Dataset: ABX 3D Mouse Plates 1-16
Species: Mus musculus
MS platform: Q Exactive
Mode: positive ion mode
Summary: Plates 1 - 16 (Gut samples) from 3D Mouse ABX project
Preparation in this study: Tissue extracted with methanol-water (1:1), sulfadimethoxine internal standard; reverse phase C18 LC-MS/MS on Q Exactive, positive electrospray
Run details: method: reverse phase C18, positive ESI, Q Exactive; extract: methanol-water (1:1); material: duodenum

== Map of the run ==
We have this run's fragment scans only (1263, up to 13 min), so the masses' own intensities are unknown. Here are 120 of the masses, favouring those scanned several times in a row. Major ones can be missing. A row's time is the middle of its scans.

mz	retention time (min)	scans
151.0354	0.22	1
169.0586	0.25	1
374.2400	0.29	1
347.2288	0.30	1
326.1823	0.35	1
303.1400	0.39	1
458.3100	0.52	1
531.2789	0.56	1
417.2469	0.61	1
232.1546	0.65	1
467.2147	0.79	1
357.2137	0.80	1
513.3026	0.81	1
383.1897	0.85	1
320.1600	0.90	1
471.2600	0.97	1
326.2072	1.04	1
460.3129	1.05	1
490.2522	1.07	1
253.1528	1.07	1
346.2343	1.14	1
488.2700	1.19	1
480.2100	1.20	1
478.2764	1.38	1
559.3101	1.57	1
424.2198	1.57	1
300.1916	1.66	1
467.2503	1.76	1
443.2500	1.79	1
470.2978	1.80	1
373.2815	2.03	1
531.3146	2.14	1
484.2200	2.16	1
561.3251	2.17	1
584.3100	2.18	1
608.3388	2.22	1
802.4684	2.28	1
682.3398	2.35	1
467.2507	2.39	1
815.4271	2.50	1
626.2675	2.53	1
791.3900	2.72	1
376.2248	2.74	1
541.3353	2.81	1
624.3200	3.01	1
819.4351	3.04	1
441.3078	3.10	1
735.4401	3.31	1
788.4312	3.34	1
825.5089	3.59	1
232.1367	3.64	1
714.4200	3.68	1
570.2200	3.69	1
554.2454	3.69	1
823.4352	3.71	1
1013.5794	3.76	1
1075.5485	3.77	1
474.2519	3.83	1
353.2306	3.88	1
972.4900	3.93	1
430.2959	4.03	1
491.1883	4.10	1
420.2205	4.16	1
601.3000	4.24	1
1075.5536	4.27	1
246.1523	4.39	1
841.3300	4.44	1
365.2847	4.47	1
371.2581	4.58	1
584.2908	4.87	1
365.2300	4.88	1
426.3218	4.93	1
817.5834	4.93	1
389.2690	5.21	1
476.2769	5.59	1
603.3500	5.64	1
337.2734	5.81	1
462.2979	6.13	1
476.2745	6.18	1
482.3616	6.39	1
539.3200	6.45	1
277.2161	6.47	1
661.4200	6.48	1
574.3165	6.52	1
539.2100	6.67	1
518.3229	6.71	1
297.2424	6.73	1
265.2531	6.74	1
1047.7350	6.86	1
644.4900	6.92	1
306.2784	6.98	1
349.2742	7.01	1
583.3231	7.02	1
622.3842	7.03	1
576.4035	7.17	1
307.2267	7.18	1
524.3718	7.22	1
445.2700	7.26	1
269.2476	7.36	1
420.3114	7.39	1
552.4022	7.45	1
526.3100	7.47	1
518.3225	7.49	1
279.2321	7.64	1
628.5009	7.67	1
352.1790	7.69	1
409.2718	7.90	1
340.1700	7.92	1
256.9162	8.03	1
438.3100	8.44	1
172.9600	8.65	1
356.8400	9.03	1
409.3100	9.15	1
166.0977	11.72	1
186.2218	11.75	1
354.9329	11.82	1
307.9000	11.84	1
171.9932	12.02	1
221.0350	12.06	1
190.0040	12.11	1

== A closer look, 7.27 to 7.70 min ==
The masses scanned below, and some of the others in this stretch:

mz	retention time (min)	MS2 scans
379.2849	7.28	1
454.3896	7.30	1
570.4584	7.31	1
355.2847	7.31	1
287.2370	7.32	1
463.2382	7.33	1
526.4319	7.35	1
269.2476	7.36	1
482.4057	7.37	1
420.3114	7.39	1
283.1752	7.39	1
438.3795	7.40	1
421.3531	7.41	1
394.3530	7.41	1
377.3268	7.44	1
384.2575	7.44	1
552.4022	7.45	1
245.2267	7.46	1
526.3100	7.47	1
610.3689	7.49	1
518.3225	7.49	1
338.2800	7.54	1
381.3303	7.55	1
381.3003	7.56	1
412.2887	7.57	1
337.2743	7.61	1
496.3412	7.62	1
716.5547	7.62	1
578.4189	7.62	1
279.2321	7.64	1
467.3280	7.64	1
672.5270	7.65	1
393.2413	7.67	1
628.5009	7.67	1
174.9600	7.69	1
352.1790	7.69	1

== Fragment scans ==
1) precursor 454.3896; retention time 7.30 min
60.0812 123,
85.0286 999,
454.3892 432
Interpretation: Ion formula C27H52NO4+; adduct and structure open. Class: Fatty Acyls.
Assigned peaks: 454.3892 precursor; 85.0286 C4H5O2+; 60.0812 C3H10N+

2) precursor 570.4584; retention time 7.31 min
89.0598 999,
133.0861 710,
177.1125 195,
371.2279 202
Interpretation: Likely formula C29H60O9 ([M+NH4]+, ion C29H64NO9+). Class: Organooxygen compounds.
Ranked candidates for C29H60O9 [M+NH4]+: 0.26 CCCCCCCCCCCC(C)OCCOCCOCCOCCOCCOCCOCCOCCO; 0.14 CCCCCCCCCCCCCOCCOCCOCCOCCOCCOCCOCCOCCO; 0.04 CCCCCCCCCCC(CC)OCCOCCOCCOCCOCCOCCOCCOCCO (in silico); 0.03 CCCCCCC(CCCCCC)OCCOCCOCCOCCOCCOCCOCCOCCO (in silico); 0.53 none of these
Assigned peaks: 371.2279 C16H35O9+; 177.1125 C8H17O4+; 133.0861 C6H13O3+; 89.0598 C4H9O2+

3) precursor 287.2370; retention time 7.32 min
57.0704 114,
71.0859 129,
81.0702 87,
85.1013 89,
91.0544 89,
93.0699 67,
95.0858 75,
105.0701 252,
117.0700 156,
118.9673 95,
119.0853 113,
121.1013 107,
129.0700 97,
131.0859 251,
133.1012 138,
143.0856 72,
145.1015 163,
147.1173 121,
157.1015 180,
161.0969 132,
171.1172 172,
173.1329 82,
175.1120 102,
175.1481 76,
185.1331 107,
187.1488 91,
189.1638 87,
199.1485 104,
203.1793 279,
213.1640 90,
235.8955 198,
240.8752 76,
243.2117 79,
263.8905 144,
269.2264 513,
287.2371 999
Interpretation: Ion formula C20H31O+; adduct and structure open.
Assigned peaks: 287.2371 precursor; 269.2264 C20H29+; 243.2117 C18H27+; 213.1640 C16H21+; 203.1793 C15H23+; 199.1485 C15H19+; 189.1638 C14H21+; 187.1488 C14H19+; 185.1331 C14H17+; 175.1481 C13H19+; 175.1120 C12H15O+; 173.1329 C13H17+; 171.1172 C13H15+; 161.0969 C11H13O+; 157.1015 C12H13+; 147.1173 C11H15+; 145.1015 C11H13+; 143.0856 C11H11+; 133.1012 C10H13+; 131.0859 C10H11+; 129.0700 C10H9+; 121.1013 C9H13+; 119.0853 C9H11+; 117.0700 C9H9+; 105.0701 C8H9+; 95.0858 C7H11+; 93.0699 C7H9+; 91.0544 C7H7+; 85.1013 C6H13+; 81.0702 C6H9+; 71.0859 C5H11+; 57.0704 C4H9+

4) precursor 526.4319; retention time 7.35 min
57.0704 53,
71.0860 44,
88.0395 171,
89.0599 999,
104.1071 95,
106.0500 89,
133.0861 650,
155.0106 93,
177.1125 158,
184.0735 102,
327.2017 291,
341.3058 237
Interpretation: Likely formula C27H56O8 ([M+NH4]+, ion C27H60NO8+). Class: Organooxygen compounds.
Ranked candidates for C27H56O8 [M+NH4]+: 0.19 CCCCCCCCCCCCCOCCOCCOCCOCCOCCOCCOCCO; 0.10 CCCCCCCCCCCC(C)OCCOCCOCCOCCOCCOCCOCCO (in silico); 0.71 none of these
Assigned peaks: 327.2017 C14H31O8+; 71.0860 C5H11+; 57.0704 C4H9+

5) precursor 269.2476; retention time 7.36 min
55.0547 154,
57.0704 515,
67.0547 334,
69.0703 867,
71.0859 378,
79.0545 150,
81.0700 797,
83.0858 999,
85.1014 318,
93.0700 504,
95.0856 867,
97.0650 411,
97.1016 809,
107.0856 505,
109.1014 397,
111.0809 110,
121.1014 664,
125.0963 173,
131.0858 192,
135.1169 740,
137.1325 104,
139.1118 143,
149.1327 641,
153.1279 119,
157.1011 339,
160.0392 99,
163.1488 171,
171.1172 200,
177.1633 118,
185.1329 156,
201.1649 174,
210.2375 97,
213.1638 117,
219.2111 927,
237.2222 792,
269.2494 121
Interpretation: Ion formula C17H33O2+; adduct and structure open. Class: Fatty Acyls.
Ranked candidates for C17H34O3 [M+H-H2O]+: 0.07 methyl 7-hydroxyhexadecanoate, CCCCCCCCCC(O)CCCCCC(=O)OC; 0.07 methyl 10-hydroxyhexadecanoate, CCCCCCC(O)CCCCCCCCC(=O)OC; 0.06 methyl 8-hydroxyhexadecanoate, CCCCCCCCC(O)CCCCCCC(=O)OC; 0.05 methyl 6-hydroxyhexadecanoate, CCCCCCCCCCC(O)CCCCC(=O)OC; 0.03 methyl 9-hydroxyhexadecanoate, CCCCCCCC(O)CCCCCCCC(=O)OC; 0.72 none of these
Assigned peaks: 269.2494 precursor; 237.2222 C16H29O+; 219.2111 C16H27+; 153.1279 C10H17O+; 139.1118 C9H15O+; 137.1325 C10H17+; 135.1169 C10H15+; 125.0963 C8H13O+; 121.1014 C9H13+; 111.0809 C7H11O+; 109.1014 C8H13+; 107.0856 C8H11+; 97.1016 C7H13+; 97.0650 C6H9O+; 95.0856 C7H11+; 93.0700 C7H9+; 85.1014 C6H13+; 83.0858 C6H11+; 81.0700 C6H9+; 79.0545 C6H7+; 71.0859 C5H11+; 69.0703 C5H9+; 67.0547 C5H7+; 57.0704 C4H9+; 55.0547 C4H7+

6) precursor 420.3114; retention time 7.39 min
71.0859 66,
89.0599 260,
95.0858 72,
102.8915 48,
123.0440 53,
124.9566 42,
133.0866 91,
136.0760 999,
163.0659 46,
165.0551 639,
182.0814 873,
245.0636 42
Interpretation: Tentative: Tyr-C16:0 (C25H41NO4, [M+H]+), C(CCCCCC)CCCCCCCCC(=O)NC(Cc1ccc(O)cc1)C(=O)O, or a close isomer. Chain isomers are possible. Class: Organic acids and derivatives / Carboxylic acids and derivatives.
Assigned peaks: 182.0814 C9H12NO3+; 165.0551 C9H9O3+; 136.0760 C8H10NO+; 123.0440 C7H7O2+; 95.0858 C7H11+; 71.0859 C5H11+

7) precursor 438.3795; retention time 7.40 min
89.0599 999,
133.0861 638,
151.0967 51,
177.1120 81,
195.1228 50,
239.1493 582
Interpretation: Likely formula C23H48O6 ([M+NH4]+, ion C23H52NO6+). Class: Organooxygen compounds.
Ranked candidates for C23H48O6 [M+NH4]+: 0.14 2-[2-[2-[2-(2-tridecoxyethoxy)ethoxy]ethoxy]ethoxy]ethanol, CCCCCCCCCCCCCOCCOCCOCCOCCOCCO; 0.09 CCCCCCCCCCCC(C)OCCOCCOCCOCCOCCO (in silico); 0.03 CCCCCCCC(CCCCC)OCCOCCOCCOCCOCCO; 0.74 none of these
Assigned peaks: 239.1493 C10H23O6+; 195.1228 C8H19O5+; 151.0967 C6H15O4+

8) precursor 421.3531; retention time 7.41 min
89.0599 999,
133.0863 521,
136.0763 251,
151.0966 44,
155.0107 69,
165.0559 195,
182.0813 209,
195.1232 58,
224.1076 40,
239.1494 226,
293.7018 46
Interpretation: Elutes with scan 7, and together they fit one molecule, C23H48O6, as [M+NH4]+ there and [M+H]+ here. That would make the ion C23H49O6+.
Ranked candidates for C23H48O6 [M+H]+: 0.16 2-[2-[2-[2-(2-tridecoxyethoxy)ethoxy]ethoxy]ethoxy]ethanol, CCCCCCCCCCCCCOCCOCCOCCOCCOCCO; 0.08 CCCCCCCCCCCC(C)OCCOCCOCCOCCOCCO (in silico); 0.76 none of these
Assigned peaks: 239.1494 C10H23O6+; 195.1232 C8H19O5+; 151.0966 C6H15O4+

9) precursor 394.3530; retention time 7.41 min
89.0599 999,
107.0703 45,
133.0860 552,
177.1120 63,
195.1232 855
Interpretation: Likely formula C21H44O5 ([M+NH4]+, ion C21H48NO5+). Class: Organooxygen compounds.
Ranked candidates for C21H44O5 [M+NH4]+: 0.13 2-[2-[2-(2-tridecoxyethoxy)ethoxy]ethoxy]ethanol, CCCCCCCCCCCCCOCCOCCOCCOCCO; 0.06 2-[2-[2-(2-tridecan-7-yloxyethoxy)ethoxy]ethoxy]ethanol, CCCCCCC(CCCCCC)OCCOCCOCCOCCO; 0.04 CCCCCCCCCCCC(C)OCCOCCOCCOCCO (in silico); 0.77 none of these
Assigned peaks: 195.1232 C8H19O5+; 107.0703 C4H11O3+

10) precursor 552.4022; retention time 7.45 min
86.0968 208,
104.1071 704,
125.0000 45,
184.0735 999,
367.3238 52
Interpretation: [M+H]+ of LPC 20:0, C28H58NO7P (rule-based lipid annotation).
Assigned peaks: 184.0735 C5H15NO4P+; 125.0000 C2H6O4P+; 104.1071 C5H14NO+; 86.0968 C5H12N+

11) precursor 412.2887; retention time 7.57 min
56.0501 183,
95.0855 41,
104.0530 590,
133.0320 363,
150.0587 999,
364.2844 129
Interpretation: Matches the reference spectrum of FA 18:2 amide of methionine: C23H41NO3S, ion [M+H]+. Class: N-acyl amide.
Assigned peaks: 364.2844 C22H38NO3+; 150.0587 C5H12NO2S+; 133.0320 C5H9O2S+; 104.0530 C4H10NS+; 95.0855 C7H11+; 56.0501 C3H6N+

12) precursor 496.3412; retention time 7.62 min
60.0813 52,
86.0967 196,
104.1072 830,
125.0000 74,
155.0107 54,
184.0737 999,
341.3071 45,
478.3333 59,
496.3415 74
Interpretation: lysophosphatidylcholine; LPC 16:0; C24H50NO7P; [M+H]+. Branching and the place of the chain on the backbone are not determined.
Assigned peaks: 496.3415 precursor; 341.3071 C21H41O3+; 184.0737 C5H15NO4P+; 155.0107 C3H8O5P+; 125.0000 C2H6O4P+; 104.1072 C5H14NO+; 86.0967 C5H12N+; 60.0813 C3H10N+

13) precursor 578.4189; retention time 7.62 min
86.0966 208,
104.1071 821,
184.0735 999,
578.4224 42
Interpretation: LPC 22:1, C30H60NO7P, [M+H]+; lysophosphatidylcholine by its class-specific fragments.
Assigned peaks: 578.4224 precursor; 184.0735 C5H15NO4P+; 104.1071 C5H14NO+; 86.0966 C5H12N+

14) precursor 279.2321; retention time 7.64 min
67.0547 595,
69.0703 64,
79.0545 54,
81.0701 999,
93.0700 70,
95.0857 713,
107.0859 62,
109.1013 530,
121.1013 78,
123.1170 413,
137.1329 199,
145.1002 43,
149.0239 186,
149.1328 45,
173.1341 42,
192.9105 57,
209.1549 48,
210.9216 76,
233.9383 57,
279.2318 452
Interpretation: Ion formula C18H31O2+; adduct and structure open. Class: Fatty Acyls.
Assigned peaks: 279.2318 precursor; 149.1328 C11H17+; 137.1329 C10H17+; 123.1170 C9H15+; 121.1013 C9H13+; 109.1013 C8H13+; 107.0859 C8H11+; 95.0857 C7H11+; 93.0700 C7H9+; 81.0701 C6H9+; 79.0545 C6H7+; 69.0703 C5H9+; 67.0547 C5H7+

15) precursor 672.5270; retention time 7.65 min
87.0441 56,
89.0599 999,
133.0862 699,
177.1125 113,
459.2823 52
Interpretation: Likely formula C34H70O11 ([M+NH4]+, ion C34H74NO11+). Class: Organooxygen compounds.
Ranked candidates for C34H70O11 [M+NH4]+: 0.28 CCCCCCCCCCCCCCOCCOCCOCCOCCOCCOCCOCCOCCOCCOCCO; 0.05 CCCCCCCCCCCCC(C)OCCOCCOCCOCCOCCOCCOCCOCCOCCOCCO (in silico); 0.67 none of these
Assigned peaks: 459.2823 C20H43O11+; 177.1125 C8H17O4+; 133.0862 C6H13O3+; 89.0599 C4H9O2+; 87.0441 C4H7O2+

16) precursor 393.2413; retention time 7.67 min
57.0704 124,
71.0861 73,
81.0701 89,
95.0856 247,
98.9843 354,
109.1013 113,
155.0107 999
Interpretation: Ion formula C19H38O6P+; adduct and structure open. Class: Glycerophospholipids.
Assigned peaks: 155.0107 C3H8O5P+; 109.1013 C8H13+; 98.9843 H4O4P+; 95.0856 C7H11+; 81.0701 C6H9+; 71.0861 C5H11+; 57.0704 C4H9+

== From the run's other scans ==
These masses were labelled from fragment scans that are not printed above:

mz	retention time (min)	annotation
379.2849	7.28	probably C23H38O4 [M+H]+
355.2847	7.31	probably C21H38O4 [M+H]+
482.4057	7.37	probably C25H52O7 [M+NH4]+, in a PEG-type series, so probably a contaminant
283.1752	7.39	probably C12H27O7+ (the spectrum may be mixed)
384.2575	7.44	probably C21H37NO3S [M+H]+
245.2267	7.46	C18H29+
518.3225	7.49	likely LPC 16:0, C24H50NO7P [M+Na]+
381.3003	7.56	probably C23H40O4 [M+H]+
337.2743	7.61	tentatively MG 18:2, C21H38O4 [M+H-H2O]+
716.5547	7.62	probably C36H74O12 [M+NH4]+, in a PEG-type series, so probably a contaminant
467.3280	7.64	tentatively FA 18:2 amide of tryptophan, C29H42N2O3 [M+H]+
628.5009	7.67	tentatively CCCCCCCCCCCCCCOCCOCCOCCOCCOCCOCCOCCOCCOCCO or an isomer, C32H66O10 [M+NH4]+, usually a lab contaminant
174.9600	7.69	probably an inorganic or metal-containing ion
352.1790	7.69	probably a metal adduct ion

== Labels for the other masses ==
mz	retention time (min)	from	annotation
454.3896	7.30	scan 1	C27H52NO4+
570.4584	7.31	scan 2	probably C29H60O9 [M+NH4]+, in a PEG-type series, so probably a contaminant
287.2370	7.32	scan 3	C20H31O+
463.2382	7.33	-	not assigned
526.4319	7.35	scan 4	probably C27H56O8 [M+NH4]+, in a PEG-type series, so probably a contaminant
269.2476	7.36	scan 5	C17H33O2+
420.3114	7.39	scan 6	tentatively Tyr-C16:0 or an isomer, C25H41NO4 [M+H]+
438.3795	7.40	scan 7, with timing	probably [M+NH4]+ of the molecule that gives 421.3531 (C23H48O6)
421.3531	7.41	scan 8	probably C23H48O6 [M+H]+
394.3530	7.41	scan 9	probably C21H44O5 [M+NH4]+, in a PEG-type series, so probably a contaminant
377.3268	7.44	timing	probably [M+H]+ of the molecule that gives 394.3530 (C21H44O5), in a PEG-type series, so probably a contaminant
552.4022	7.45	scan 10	LPC 20:0, C28H58NO7P [M+H]+
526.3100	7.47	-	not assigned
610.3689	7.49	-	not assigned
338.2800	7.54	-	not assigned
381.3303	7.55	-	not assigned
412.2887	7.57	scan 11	putatively FA 18:2 amide of methionine, C23H41NO3S [M+H]+
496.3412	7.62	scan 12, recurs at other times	LPC 16:0, C24H50NO7P [M+H]+ (perhaps background, or a peak's tail)
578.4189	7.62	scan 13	LPC 22:1, C30H60NO7P [M+H]+
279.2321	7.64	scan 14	C18H31O2+
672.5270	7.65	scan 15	probably C34H70O11 [M+NH4]+, in a PEG-type series, so probably a contaminant
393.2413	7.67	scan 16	C19H38O6P+

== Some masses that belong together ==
- At 7.41 min, 2 masses probably come from one molecule, C23H48O6: 421.3531 [M+H]+ and 438.3795 [M+NH4]+.
- At 7.41 min, 2 masses probably come from one molecule, C21H44O5, in a PEG-type series, so probably a contaminant: 394.3530 [M+NH4]+ and 377.3268 [M+H]+.